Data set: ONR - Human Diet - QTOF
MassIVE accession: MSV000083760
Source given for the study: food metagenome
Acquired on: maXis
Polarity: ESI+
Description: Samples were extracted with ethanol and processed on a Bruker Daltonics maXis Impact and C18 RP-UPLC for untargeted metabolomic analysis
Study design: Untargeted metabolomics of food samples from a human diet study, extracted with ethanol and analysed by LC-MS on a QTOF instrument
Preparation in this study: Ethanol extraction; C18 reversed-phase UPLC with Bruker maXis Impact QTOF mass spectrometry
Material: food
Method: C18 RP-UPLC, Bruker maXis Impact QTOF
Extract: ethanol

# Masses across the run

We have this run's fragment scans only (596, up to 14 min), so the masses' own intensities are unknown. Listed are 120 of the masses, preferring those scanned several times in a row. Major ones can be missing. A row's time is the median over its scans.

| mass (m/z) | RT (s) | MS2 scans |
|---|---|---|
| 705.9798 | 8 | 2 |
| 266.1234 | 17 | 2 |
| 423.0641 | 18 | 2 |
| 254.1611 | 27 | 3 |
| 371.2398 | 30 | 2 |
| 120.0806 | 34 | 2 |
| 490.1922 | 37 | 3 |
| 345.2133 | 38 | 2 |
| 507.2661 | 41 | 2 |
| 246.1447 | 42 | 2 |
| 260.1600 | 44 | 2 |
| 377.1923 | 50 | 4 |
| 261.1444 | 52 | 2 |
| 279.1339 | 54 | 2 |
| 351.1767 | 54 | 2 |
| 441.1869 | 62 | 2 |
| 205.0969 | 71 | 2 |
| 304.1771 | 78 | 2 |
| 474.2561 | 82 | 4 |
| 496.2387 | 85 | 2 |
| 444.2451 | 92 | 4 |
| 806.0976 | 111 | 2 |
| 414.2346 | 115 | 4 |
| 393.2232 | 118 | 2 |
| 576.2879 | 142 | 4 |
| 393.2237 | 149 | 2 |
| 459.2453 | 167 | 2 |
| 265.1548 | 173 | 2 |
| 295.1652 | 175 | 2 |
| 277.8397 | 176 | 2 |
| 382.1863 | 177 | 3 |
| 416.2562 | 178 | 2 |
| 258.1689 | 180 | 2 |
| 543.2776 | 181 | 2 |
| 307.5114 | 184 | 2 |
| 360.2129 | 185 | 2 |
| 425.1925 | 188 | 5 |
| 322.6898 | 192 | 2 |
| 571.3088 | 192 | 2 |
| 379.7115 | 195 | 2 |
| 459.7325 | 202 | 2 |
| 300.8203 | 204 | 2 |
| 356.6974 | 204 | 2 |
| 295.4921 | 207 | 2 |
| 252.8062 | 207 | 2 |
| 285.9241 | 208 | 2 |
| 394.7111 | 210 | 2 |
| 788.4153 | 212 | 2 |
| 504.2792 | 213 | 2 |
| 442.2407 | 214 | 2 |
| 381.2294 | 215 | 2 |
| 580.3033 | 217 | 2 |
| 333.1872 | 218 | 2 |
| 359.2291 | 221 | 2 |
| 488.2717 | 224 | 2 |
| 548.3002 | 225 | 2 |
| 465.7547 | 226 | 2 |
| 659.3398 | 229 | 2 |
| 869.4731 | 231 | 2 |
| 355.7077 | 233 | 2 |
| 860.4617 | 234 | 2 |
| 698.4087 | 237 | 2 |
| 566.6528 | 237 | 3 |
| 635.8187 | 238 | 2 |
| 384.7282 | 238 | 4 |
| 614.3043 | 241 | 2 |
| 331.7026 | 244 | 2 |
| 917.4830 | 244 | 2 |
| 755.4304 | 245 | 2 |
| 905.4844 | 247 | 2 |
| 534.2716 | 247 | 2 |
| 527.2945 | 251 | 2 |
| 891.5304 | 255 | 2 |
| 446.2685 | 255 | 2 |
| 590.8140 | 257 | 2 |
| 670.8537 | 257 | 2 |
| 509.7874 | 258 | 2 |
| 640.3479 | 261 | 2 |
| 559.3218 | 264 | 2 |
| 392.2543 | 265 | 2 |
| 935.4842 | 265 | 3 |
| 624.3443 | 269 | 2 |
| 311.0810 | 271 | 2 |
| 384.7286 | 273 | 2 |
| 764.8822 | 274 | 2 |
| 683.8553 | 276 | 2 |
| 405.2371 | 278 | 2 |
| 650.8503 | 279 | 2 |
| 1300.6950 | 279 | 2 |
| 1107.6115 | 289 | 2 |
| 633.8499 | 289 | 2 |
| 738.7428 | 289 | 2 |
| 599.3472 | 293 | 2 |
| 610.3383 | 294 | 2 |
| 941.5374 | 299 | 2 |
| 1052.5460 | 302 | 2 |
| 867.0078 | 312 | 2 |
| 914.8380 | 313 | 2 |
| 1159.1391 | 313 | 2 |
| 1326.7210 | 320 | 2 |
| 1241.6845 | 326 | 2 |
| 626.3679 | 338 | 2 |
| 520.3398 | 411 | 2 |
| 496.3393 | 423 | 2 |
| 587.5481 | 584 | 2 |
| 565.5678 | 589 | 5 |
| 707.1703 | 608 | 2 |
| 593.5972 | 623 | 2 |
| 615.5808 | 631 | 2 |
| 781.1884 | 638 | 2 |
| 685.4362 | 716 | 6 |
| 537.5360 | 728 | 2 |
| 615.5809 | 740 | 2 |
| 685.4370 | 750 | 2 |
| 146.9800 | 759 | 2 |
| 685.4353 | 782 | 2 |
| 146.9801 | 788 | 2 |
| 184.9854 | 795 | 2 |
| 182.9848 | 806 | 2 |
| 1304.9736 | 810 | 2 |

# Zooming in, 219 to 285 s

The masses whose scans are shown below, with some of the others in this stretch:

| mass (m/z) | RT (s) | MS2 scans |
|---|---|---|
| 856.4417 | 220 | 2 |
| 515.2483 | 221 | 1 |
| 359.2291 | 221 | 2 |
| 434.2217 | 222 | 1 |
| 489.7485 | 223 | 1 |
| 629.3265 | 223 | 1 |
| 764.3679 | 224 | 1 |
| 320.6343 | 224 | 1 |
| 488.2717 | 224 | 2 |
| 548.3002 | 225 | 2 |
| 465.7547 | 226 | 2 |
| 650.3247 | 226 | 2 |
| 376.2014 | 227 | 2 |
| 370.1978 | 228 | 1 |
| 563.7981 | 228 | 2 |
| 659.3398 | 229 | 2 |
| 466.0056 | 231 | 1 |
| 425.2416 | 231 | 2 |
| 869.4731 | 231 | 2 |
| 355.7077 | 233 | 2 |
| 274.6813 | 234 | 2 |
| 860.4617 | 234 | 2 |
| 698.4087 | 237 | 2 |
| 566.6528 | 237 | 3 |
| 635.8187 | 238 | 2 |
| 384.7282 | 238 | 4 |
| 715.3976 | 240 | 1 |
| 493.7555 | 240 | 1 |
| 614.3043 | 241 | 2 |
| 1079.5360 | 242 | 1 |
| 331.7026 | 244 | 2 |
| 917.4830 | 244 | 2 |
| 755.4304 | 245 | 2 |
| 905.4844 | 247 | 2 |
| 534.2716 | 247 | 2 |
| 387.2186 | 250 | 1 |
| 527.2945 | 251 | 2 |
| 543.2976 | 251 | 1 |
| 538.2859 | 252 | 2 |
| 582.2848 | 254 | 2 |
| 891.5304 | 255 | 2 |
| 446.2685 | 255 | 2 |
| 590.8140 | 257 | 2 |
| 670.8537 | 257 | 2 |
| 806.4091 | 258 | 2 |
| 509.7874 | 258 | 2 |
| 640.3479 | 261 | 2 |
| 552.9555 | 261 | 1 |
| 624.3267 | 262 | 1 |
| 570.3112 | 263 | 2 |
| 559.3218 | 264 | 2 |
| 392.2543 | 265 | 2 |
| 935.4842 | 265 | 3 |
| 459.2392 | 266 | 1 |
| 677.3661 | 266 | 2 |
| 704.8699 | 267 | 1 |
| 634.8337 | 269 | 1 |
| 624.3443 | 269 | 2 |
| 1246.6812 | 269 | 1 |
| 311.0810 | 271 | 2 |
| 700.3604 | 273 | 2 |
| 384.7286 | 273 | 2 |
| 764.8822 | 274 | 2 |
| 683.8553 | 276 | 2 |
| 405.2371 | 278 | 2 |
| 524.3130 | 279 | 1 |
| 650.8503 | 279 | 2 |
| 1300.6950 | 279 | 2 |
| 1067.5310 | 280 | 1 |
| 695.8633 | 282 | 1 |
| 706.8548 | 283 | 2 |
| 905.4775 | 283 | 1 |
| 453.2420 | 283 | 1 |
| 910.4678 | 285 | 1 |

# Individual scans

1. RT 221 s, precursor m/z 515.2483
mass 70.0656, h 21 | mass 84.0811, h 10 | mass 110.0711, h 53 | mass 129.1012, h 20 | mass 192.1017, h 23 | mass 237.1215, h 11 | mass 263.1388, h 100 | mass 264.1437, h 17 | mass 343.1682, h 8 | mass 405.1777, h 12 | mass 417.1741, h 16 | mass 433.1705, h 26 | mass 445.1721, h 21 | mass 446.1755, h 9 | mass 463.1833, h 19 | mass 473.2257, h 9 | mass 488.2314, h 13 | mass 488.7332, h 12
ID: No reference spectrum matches. Formula: undetermined. Small ions: 110.0711 C5H8N3+, 84.0811 C5H10N+, 70.0656 C4H8N+. Commonly read as 110.0711 (histidine immonium), 70.0656 (proline immonium), though other structures fit.

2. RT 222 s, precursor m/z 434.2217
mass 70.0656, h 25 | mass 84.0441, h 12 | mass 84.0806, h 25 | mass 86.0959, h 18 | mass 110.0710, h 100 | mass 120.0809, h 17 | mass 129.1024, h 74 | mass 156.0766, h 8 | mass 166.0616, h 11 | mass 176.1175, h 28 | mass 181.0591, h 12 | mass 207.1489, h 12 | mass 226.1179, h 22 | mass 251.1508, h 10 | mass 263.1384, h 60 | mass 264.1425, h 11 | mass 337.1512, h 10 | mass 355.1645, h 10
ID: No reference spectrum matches. Formula candidates: C21H32N5O3S+ 0.13. Small ions: 156.0766 C6H10N3O2+, 129.1024 C6H13N2O+, 120.0809 C8H10N+, 110.0710 C5H8N3+, 86.0959 C5H12N+, 84.0806 C5H10N+, 84.0441 C4H6NO+, 70.0656 C4H8N+. Commonly read as 120.0809 (phenylalanine immonium), 110.0710 (histidine immonium), 86.0959 (leucine or isoleucine immonium), though other structures fit.

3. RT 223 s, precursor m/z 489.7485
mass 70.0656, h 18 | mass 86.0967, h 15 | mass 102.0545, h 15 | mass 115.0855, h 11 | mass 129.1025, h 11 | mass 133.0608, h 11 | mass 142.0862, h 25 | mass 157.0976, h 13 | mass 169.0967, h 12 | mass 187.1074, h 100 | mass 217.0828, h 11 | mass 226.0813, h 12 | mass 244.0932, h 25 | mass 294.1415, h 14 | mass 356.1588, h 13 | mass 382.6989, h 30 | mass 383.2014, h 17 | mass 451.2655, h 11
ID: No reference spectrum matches. Formula: undetermined. Small ions: 169.0967 C8H13N2O2+, 157.0976 C7H13N2O2+, 142.0862 C7H12NO2+, 129.1025 C6H13N2O+, 102.0545 C4H8NO2+, 86.0967 C5H12N+, 70.0656 C4H8N+. Commonly read as 86.0967 (leucine or isoleucine immonium), 70.0656 (proline immonium), though other structures fit.

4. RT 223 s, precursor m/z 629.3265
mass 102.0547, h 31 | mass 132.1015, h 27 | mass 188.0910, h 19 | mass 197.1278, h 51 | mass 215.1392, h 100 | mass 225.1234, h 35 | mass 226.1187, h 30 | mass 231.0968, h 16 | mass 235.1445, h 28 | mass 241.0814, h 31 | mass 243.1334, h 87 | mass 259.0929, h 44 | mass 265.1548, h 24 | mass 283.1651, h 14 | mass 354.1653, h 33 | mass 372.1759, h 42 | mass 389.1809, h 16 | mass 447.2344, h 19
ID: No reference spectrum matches. Formula: undetermined. Small ions: 132.1015 C6H14NO2+, 102.0547 C4H8NO2+.

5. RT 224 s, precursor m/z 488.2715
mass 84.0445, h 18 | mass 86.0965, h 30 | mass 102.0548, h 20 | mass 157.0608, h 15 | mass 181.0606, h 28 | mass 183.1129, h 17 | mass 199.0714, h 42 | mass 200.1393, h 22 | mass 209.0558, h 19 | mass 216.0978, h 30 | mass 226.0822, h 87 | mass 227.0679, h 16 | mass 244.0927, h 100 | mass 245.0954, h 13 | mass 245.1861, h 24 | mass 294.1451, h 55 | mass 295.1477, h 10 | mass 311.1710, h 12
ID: Likely formula C21H37N5O8 ([M+H]+, ion C21H38N5O8+). Estimated probability 1.00. Class: Polypeptides.
Peak assignments:
  m/z 84.0445 C4H6NO+
  m/z 86.0965 C5H12N+
  m/z 102.0548 C4H8NO2+
  m/z 157.0608 C6H9N2O3+
  m/z 181.0606 C8H9N2O3+
  m/z 183.1129 C9H15N2O2+
  m/z 199.0714 C8H11N2O4+
  m/z 200.1393 C9H18N3O2+
  m/z 209.0558 C9H9N2O4+
  m/z 216.0978 C8H14N3O4+
  m/z 226.0822 C9H12N3O4+
  m/z 227.0679 C12H9N3O2+•
  m/z 244.0927 C9H14N3O5+
  m/z 245.1861 C12H25N2O3+
  m/z 294.1451 C14H20N3O4+
Candidates for C21H37N5O8 [M+H]+, with the chance of each:
  CC(C)CC(NC(=O)C(CC(C)C)NC(=O)C(CC(N)=O)NC(=O)C(N)CCC(=O)O)C(=O)O (in silico) 0.06
  CCC(C)C(NC(=O)C(CC(N)=O)NC(=O)C(N)CCC(=O)O)C(=O)NC(CC(C)C)C(=O)O (in silico) 0.05
  CCC(C)C(NC(=O)C(CC(C)C)NC(=O)C(CC(N)=O)NC(=O)C(N)CCC(=O)O)C(=O)O (in silico) 0.03
  not listed 0.86

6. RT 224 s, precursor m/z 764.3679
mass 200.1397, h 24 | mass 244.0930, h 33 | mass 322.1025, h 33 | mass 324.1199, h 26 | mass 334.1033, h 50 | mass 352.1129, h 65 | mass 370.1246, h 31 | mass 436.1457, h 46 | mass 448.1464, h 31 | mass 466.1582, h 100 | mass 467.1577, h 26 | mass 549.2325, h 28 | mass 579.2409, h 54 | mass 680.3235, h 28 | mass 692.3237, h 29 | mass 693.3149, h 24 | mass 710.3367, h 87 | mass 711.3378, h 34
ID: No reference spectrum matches. Formula: undetermined. Neutral losses: 3 H2O to 710.3367.

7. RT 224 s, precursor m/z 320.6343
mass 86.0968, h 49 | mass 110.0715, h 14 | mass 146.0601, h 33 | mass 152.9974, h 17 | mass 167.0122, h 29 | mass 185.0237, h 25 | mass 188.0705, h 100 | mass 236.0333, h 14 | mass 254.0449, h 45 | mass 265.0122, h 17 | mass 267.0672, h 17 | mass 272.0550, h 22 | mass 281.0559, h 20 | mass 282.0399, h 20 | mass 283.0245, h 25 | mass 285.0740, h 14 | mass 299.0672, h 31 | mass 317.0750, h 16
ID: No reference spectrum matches. Formula: undetermined. Small ions: 110.0715 C5H8N3+, 86.0968 C5H12N+. Commonly read as 86.0968 (leucine or isoleucine immonium), though other structures fit.

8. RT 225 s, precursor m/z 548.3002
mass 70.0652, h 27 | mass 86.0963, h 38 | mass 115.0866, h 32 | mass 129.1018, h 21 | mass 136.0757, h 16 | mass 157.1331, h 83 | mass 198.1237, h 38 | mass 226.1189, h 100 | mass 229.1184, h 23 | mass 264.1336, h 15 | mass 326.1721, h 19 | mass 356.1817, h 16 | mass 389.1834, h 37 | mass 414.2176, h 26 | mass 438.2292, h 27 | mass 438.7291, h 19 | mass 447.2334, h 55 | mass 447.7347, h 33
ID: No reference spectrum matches. Formula: undetermined. Small ions: 157.1331 C8H17N2O+, 136.0757 C8H10NO+, 129.1018 C6H13N2O+, 115.0866 C5H11N2O+, 86.0963 C5H12N+, 70.0652 C4H8N+. Commonly read as 136.0757 (tyrosine immonium), 86.0963 (leucine or isoleucine immonium), 70.0652 (proline immonium), though other structures fit.

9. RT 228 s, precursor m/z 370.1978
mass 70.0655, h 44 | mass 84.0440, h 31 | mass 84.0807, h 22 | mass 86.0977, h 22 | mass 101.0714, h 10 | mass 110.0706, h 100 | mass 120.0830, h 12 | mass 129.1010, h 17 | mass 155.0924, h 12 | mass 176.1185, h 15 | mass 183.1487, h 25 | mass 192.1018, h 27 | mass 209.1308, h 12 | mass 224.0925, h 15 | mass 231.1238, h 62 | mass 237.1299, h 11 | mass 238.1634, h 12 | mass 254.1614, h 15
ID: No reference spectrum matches. Formula: undetermined. Small ions: 155.0924 C6H11N4O+, 110.0706 C5H8N3+, 101.0714 C4H9N2O+, 84.0807 C5H10N+, 84.0440 C4H6NO+, 70.0655 C4H8N+. Commonly read as 110.0706 (histidine immonium), 84.0807 (lysine or pipecolate immonium), 84.0440 (glutamate or glutamine fragment), though other structures fit.

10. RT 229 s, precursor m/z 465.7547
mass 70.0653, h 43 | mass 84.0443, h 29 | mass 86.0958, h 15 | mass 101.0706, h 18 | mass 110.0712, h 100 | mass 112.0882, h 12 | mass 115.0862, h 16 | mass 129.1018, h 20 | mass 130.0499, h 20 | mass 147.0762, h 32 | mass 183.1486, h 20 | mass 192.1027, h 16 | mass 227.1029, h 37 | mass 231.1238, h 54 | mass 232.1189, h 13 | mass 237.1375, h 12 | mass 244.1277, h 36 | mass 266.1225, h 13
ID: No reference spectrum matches. Formula: undetermined. Small ions: 147.0762 C5H11N2O3+, 130.0499 C5H8NO3+, 115.0862 C5H11N2O+, 110.0712 C5H8N3+, 101.0706 C4H9N2O+, 86.0958 C5H12N+, 84.0443 C4H6NO+, 70.0653 C4H8N+. Commonly read as 110.0712 (histidine immonium), 86.0958 (leucine or isoleucine immonium), 84.0443 (glutamate or glutamine fragment), though other structures fit.

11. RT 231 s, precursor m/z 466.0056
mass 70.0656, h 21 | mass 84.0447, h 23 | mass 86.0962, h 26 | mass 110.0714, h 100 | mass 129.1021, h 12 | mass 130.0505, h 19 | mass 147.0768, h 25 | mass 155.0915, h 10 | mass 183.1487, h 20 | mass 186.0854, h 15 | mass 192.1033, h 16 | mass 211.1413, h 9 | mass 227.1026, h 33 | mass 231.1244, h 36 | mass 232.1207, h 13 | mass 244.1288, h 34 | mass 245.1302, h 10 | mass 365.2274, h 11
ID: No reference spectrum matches. Formula: undetermined. Small ions: 147.0768 C5H11N2O3+, 129.1021 C6H13N2O+, 110.0714 C5H8N3+, 86.0962 C5H12N+, 84.0447 C4H6NO+, 70.0656 C4H8N+. Commonly read as 110.0714 (histidine immonium), 86.0962 (leucine or isoleucine immonium), 84.0447 (glutamate or glutamine fragment), though other structures fit.

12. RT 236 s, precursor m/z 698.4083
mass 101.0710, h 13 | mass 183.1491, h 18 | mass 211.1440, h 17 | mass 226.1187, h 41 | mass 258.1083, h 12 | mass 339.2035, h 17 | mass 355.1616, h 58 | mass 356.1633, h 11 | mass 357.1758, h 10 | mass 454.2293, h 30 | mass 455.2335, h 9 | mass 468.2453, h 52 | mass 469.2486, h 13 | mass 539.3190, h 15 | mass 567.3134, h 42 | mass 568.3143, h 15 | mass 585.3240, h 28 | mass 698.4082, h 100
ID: Likely formula C32H55N7O10 ([M+H]+, ion C32H56N7O10+). Estimated probability 0.97. Class: Carboxylic acids and derivatives.
Peak assignments:
  m/z 101.0710 C4H9N2O+
  m/z 183.1491 C10H19N2O+
  m/z 211.1440 C11H19N2O2+
  m/z 226.1187 C10H16N3O3+
  m/z 258.1083 C10H16N3O5+
  m/z 339.2035 C16H27N4O4+
  m/z 355.1616 C15H23N4O6+
  m/z 454.2293 C20H32N5O7+
  m/z 468.2453 C21H34N5O7+
  m/z 567.3134 C26H43N6O8+
  m/z 585.3240 C26H45N6O9+
  m/z 698.4082 precursor

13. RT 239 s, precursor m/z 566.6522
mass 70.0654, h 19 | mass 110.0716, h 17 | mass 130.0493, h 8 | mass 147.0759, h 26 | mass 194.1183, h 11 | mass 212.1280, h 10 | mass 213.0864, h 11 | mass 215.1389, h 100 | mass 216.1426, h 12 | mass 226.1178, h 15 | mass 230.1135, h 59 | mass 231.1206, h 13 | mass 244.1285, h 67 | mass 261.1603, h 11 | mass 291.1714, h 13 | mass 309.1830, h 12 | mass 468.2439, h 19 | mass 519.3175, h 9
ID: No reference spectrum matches. Formula: undetermined. Small ions: 147.0759 C5H11N2O3+, 130.0493 C5H8NO3+, 110.0716 C5H8N3+, 70.0654 C4H8N+. Commonly read as 110.0716 (histidine immonium), 70.0654 (proline immonium), though other structures fit.

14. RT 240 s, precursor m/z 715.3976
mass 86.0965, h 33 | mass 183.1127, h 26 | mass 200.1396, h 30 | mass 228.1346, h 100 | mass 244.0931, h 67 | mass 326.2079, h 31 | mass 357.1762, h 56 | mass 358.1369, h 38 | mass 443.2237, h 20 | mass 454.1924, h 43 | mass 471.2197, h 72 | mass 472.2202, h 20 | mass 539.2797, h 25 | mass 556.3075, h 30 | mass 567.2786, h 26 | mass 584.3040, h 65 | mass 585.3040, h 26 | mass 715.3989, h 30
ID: Likely formula C31H54N8O11 ([M+H]+, ion C31H55N8O11+). Estimated probability 0.98.
Peak assignments:
  m/z 86.0965 C5H12N+
  m/z 183.1127 C9H15N2O2+
  m/z 200.1396 C9H18N3O2+
  m/z 228.1346 C10H18N3O3+
  m/z 454.1924 C19H28N5O8+
  m/z 471.2197 C19H31N6O8+
  m/z 556.3075 C24H42N7O8+
  m/z 585.3040 C29H41N6O7+
  m/z 715.3989 precursor

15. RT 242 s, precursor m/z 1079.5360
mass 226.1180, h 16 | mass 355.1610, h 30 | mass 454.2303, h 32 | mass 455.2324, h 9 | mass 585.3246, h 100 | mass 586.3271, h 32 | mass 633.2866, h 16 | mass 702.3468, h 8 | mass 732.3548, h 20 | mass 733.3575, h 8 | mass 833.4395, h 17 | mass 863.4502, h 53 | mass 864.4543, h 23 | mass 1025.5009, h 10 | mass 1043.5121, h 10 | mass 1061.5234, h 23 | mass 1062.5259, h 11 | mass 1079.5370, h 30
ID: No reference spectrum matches. Formula: undetermined. Neutral losses: H2O to 1061.5234, 3 H2O to 1025.5009.

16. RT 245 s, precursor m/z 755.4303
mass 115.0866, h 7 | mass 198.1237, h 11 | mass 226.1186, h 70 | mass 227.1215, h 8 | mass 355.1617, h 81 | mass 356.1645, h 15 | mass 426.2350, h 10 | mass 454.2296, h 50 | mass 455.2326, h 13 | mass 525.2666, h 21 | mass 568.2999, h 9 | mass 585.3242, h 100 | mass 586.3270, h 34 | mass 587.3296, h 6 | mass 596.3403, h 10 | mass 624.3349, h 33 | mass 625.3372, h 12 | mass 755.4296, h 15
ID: Likely formula C34H58N8O11 ([M+H]+, ion C34H59N8O11+). Estimated probability 0.91.
Peak assignments:
  m/z 115.0866 C5H11N2O+
  m/z 198.1237 C9H16N3O2+
  m/z 226.1186 C10H16N3O3+
  m/z 426.2350 C19H32N5O6+
  m/z 525.2666 C23H37N6O8+
  m/z 568.2999 C31H42N3O7+
  m/z 585.3242 C26H45N6O9+
  m/z 624.3349 C28H46N7O9+
  m/z 755.4296 precursor

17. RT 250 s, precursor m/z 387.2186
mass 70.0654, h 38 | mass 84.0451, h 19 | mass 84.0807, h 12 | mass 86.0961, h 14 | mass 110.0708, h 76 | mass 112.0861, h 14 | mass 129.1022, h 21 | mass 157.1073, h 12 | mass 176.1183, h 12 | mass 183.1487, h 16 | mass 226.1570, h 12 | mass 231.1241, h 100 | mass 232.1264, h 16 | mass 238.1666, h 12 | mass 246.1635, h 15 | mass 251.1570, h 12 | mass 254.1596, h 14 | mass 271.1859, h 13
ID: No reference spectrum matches. Formula: undetermined. Small ions: 129.1022 C6H13N2O+, 110.0708 C5H8N3+, 86.0961 C5H12N+, 84.0807 C5H10N+, 70.0654 C4H8N+. Commonly read as 110.0708 (histidine immonium), 70.0654 (proline immonium), though other structures fit.

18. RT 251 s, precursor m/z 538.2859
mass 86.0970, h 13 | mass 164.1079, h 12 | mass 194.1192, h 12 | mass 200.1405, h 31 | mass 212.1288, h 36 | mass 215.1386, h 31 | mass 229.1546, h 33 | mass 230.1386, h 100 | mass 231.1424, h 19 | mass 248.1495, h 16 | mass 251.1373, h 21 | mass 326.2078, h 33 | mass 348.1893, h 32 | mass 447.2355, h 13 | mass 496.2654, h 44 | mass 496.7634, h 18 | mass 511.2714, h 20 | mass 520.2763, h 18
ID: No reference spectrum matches. Formula: undetermined. Neutral losses: H2O to 520.2763. Small ions: 86.0970 C5H12N+.

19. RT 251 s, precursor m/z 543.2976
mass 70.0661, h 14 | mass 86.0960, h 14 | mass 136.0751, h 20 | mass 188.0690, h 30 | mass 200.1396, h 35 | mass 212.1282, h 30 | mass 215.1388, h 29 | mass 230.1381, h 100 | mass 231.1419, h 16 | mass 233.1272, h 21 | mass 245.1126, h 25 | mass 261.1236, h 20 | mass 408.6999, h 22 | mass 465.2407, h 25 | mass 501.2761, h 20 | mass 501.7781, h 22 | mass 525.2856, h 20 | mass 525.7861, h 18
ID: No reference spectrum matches. Formula: undetermined. Neutral losses: H2O to 525.2856. Small ions: 86.0960 C5H12N+.

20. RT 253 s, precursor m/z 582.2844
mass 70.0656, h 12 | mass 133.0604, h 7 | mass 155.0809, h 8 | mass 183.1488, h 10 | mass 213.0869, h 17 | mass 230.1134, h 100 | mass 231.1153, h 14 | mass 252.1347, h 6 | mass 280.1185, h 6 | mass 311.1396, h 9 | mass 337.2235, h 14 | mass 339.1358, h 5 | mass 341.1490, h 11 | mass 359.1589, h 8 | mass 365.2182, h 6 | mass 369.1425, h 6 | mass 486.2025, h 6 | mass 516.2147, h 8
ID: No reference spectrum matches. Formula candidates: C28H44N3O8S+ 0.19. Small ions: 70.0656 C4H8N+.

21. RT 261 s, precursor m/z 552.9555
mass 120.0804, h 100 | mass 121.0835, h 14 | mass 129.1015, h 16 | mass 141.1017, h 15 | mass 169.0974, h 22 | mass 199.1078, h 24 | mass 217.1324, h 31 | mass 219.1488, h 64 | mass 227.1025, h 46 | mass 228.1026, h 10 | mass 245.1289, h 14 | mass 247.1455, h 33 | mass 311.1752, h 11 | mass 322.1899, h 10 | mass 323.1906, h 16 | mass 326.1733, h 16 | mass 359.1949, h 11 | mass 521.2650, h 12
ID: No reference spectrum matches. Formula: undetermined. Small ions: 169.0974 C8H13N2O2+, 120.0804 C8H10N+. Commonly read as 120.0804 (phenylalanine immonium), though other structures fit.

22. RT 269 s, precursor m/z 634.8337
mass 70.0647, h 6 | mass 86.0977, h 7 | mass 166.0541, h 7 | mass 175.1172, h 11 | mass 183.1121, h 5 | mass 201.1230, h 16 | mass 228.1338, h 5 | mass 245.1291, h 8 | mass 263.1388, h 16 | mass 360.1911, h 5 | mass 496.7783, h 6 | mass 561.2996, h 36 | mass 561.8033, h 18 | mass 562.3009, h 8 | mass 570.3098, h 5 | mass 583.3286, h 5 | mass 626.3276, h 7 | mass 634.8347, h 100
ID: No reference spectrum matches. Formula: undetermined. Small ions: 70.0647 C4H8N+. Commonly read as 70.0647 (proline immonium), though other structures fit.

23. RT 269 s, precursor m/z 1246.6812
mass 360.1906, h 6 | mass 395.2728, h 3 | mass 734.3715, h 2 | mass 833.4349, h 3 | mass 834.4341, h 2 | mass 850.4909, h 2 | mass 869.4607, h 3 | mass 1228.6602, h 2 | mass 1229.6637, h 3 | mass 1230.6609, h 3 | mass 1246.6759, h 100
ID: Best ion formula, uncertain: C56H92N15O17+. Estimated probability 0.80.
Peak assignments:
  m/z 360.1906 C19H26N3O4+
  m/z 1230.6609 C56H90N14O17+•
  m/z 1246.6759 precursor
Candidates for C56H91N15O17 [M+H]+, with the chance of each:
  CCC(C)C1NC(=O)C(CCCN=C(N)N)NC(=O)C(CC(C)C)NC(=O)C(C(O)C(C)C)NC(=O)C(NC(=O)C(CC(C)C)NC(=O)C2(N)CC2)C(c2ccccc2)OC(=O)C(CO)NC(=O)C(C(O)C(N)=O)NC(=O)CNC(=O)C(C(C)O)NC1=O 0.11
  not listed 0.89

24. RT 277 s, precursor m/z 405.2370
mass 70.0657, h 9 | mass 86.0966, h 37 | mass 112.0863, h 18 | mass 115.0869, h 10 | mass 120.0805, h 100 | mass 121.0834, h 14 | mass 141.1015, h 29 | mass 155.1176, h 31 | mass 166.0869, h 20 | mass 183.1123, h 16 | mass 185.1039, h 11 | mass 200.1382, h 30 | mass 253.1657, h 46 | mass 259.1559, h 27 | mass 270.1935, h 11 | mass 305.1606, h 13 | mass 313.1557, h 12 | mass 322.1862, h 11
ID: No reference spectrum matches. Formula: undetermined. Small ions: 155.1176 C8H15N2O+, 120.0805 C8H10N+, 115.0869 C5H11N2O+, 112.0863 C5H10N3+, 86.0966 C5H12N+, 70.0657 C4H8N+. Commonly read as 120.0805 (phenylalanine immonium), 86.0966 (leucine or isoleucine immonium), though other structures fit.

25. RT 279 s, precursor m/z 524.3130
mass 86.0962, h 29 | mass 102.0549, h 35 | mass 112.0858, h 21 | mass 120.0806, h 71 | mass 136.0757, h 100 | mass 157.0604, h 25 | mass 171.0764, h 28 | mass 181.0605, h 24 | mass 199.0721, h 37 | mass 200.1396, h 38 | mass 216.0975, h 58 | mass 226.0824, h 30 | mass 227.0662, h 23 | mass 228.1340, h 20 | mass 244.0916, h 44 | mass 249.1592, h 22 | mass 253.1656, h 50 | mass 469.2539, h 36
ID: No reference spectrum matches. Formula: undetermined. Small ions: 171.0764 C7H11N2O3+, 157.0604 C6H9N2O3+, 136.0757 C8H10NO+, 120.0806 C8H10N+, 102.0549 C4H8NO2+, 86.0962 C5H12N+. Commonly read as 136.0757 (tyrosine immonium), 120.0806 (phenylalanine immonium), 86.0962 (leucine or isoleucine immonium), though other structures fit.

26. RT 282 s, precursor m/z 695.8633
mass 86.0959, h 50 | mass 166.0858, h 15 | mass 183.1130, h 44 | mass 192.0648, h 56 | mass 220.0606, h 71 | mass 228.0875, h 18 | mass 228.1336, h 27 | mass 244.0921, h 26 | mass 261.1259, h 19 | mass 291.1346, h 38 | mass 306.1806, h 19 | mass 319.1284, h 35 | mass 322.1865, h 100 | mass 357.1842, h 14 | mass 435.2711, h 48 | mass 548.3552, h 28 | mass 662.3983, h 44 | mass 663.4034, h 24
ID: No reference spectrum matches. Formula: undetermined. Small ions: 86.0959 C5H12N+. Commonly read as 86.0959 (leucine or isoleucine immonium), though other structures fit.

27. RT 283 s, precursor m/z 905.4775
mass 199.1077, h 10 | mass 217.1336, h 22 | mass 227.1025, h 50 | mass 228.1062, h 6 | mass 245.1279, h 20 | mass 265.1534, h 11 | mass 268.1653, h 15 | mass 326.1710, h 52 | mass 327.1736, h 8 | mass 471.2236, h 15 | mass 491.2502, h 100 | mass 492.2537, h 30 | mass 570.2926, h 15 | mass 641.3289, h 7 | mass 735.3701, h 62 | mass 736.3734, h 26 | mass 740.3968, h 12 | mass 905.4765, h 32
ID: Likely CC(NC(=O)C(N)C(C)C)C(=O)N1CCCC1C(=O)NC(Cc1ccccc1)C(=O)N1CCCC1C(=O)NC(CCC(=O)O)C(=O)NC(C(=O)NC(Cc1ccccc1)C(=O)O)C(C)C or a close isomer (C46H64N8O11, [M+H]+). Estimated probability 0.78. Class: Carboxylic acids and derivatives.
Peak assignments:
  m/z 199.1077 C9H15N2O3+
  m/z 217.1336 C13H17N2O+
  m/z 227.1025 C10H15N2O4+
  m/z 245.1279 C14H17N2O2+
  m/z 265.1534 C12H19N5O2+•
  m/z 268.1653 C13H22N3O3+
  m/z 641.3289 C32H45N6O8+
  m/z 735.3701 C38H51N6O9+
  m/z 740.3968 C37H54N7O9+
  m/z 905.4765 precursor

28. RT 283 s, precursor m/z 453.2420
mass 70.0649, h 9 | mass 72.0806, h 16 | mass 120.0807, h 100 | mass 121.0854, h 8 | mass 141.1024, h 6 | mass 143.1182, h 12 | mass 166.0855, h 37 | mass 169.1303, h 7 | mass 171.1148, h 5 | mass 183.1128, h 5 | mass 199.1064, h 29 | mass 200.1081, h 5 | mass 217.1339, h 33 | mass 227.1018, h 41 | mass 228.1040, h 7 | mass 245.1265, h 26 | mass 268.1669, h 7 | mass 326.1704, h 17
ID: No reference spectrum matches. Formula: undetermined. Small ions: 143.1182 C7H15N2O+, 141.1024 C7H13N2O+, 120.0807 C8H10N+, 72.0806 C4H10N+, 70.0649 C4H8N+. Commonly read as 120.0807 (phenylalanine immonium), though other structures fit.

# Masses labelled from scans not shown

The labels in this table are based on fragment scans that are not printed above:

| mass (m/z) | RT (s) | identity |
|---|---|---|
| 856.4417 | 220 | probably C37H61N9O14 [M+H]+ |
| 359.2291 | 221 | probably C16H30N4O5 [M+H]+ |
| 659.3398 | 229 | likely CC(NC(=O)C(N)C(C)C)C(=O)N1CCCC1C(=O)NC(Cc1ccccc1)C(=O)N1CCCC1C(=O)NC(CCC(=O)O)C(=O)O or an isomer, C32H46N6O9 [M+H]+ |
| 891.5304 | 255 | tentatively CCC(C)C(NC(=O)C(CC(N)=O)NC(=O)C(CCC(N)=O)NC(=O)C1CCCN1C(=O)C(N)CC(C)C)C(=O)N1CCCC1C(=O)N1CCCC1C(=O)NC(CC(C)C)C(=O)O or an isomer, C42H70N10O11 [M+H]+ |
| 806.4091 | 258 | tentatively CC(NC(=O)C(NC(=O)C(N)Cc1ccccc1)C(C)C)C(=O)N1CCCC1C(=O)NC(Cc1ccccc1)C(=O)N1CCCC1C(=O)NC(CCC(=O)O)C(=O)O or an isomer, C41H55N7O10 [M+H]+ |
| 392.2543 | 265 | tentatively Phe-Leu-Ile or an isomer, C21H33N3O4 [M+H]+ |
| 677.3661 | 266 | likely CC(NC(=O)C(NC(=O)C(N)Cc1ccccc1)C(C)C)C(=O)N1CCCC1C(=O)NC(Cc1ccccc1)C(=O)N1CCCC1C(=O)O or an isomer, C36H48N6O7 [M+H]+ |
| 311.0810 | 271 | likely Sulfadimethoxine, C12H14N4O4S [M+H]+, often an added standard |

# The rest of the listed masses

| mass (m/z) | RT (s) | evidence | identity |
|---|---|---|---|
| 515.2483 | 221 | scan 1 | unknown |
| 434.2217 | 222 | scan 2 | unknown |
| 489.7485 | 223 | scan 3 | unknown |
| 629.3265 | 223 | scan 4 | unknown |
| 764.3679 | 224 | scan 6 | unknown |
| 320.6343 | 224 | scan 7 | unknown |
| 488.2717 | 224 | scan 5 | probably C21H37N5O8 [M+H]+ |
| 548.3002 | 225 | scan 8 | unknown |
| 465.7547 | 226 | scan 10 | unknown |
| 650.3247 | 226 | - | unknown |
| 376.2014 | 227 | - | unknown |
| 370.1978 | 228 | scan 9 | unknown |
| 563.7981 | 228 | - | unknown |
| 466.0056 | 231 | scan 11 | unknown |
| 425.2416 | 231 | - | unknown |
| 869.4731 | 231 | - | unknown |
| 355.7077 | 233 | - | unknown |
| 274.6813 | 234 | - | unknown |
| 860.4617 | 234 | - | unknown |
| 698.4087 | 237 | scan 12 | probably C32H55N7O10 [M+H]+ |
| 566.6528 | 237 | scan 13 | unknown |
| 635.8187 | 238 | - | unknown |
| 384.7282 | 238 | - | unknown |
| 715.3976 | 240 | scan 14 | probably C31H54N8O11 [M+H]+ |
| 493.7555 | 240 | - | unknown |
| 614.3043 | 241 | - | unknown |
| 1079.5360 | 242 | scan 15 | unknown |
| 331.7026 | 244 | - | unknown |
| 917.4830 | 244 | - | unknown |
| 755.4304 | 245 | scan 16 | probably C34H58N8O11 [M+H]+ |
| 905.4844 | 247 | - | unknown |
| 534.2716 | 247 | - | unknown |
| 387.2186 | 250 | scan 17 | unknown |
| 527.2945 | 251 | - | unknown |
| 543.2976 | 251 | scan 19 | unknown |
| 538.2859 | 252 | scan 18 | unknown |
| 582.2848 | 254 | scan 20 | unknown |
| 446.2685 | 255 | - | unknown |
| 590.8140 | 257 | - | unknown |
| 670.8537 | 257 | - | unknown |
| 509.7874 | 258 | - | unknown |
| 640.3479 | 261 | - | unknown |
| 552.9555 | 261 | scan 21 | unknown |
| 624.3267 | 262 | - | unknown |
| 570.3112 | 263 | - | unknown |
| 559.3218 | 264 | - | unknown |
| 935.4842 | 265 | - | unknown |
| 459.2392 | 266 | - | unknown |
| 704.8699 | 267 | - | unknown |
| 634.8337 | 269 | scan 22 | unknown |
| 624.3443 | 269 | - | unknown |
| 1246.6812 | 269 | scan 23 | tentatively C56H92N15O17+ |
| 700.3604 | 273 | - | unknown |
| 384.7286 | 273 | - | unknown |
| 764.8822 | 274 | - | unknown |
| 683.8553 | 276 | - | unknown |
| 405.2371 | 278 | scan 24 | unknown |
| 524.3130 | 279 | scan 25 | unknown |
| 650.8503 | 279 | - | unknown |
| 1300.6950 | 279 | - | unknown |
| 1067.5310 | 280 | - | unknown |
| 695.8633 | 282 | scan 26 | unknown |
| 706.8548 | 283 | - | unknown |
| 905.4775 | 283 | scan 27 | likely CC(NC(=O)C(N)C(C)C)C(=O)N1CCCC1C(=O)NC(Cc1ccccc1)C(=O)N1CCCC1C(=O)NC(CCC(=O)O)C(=O)NC(C(=O)NC(Cc1ccccc1)C(=O)O)C(C)C or an isomer, C46H64N8O11 [M+H]+ |
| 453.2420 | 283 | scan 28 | unknown |
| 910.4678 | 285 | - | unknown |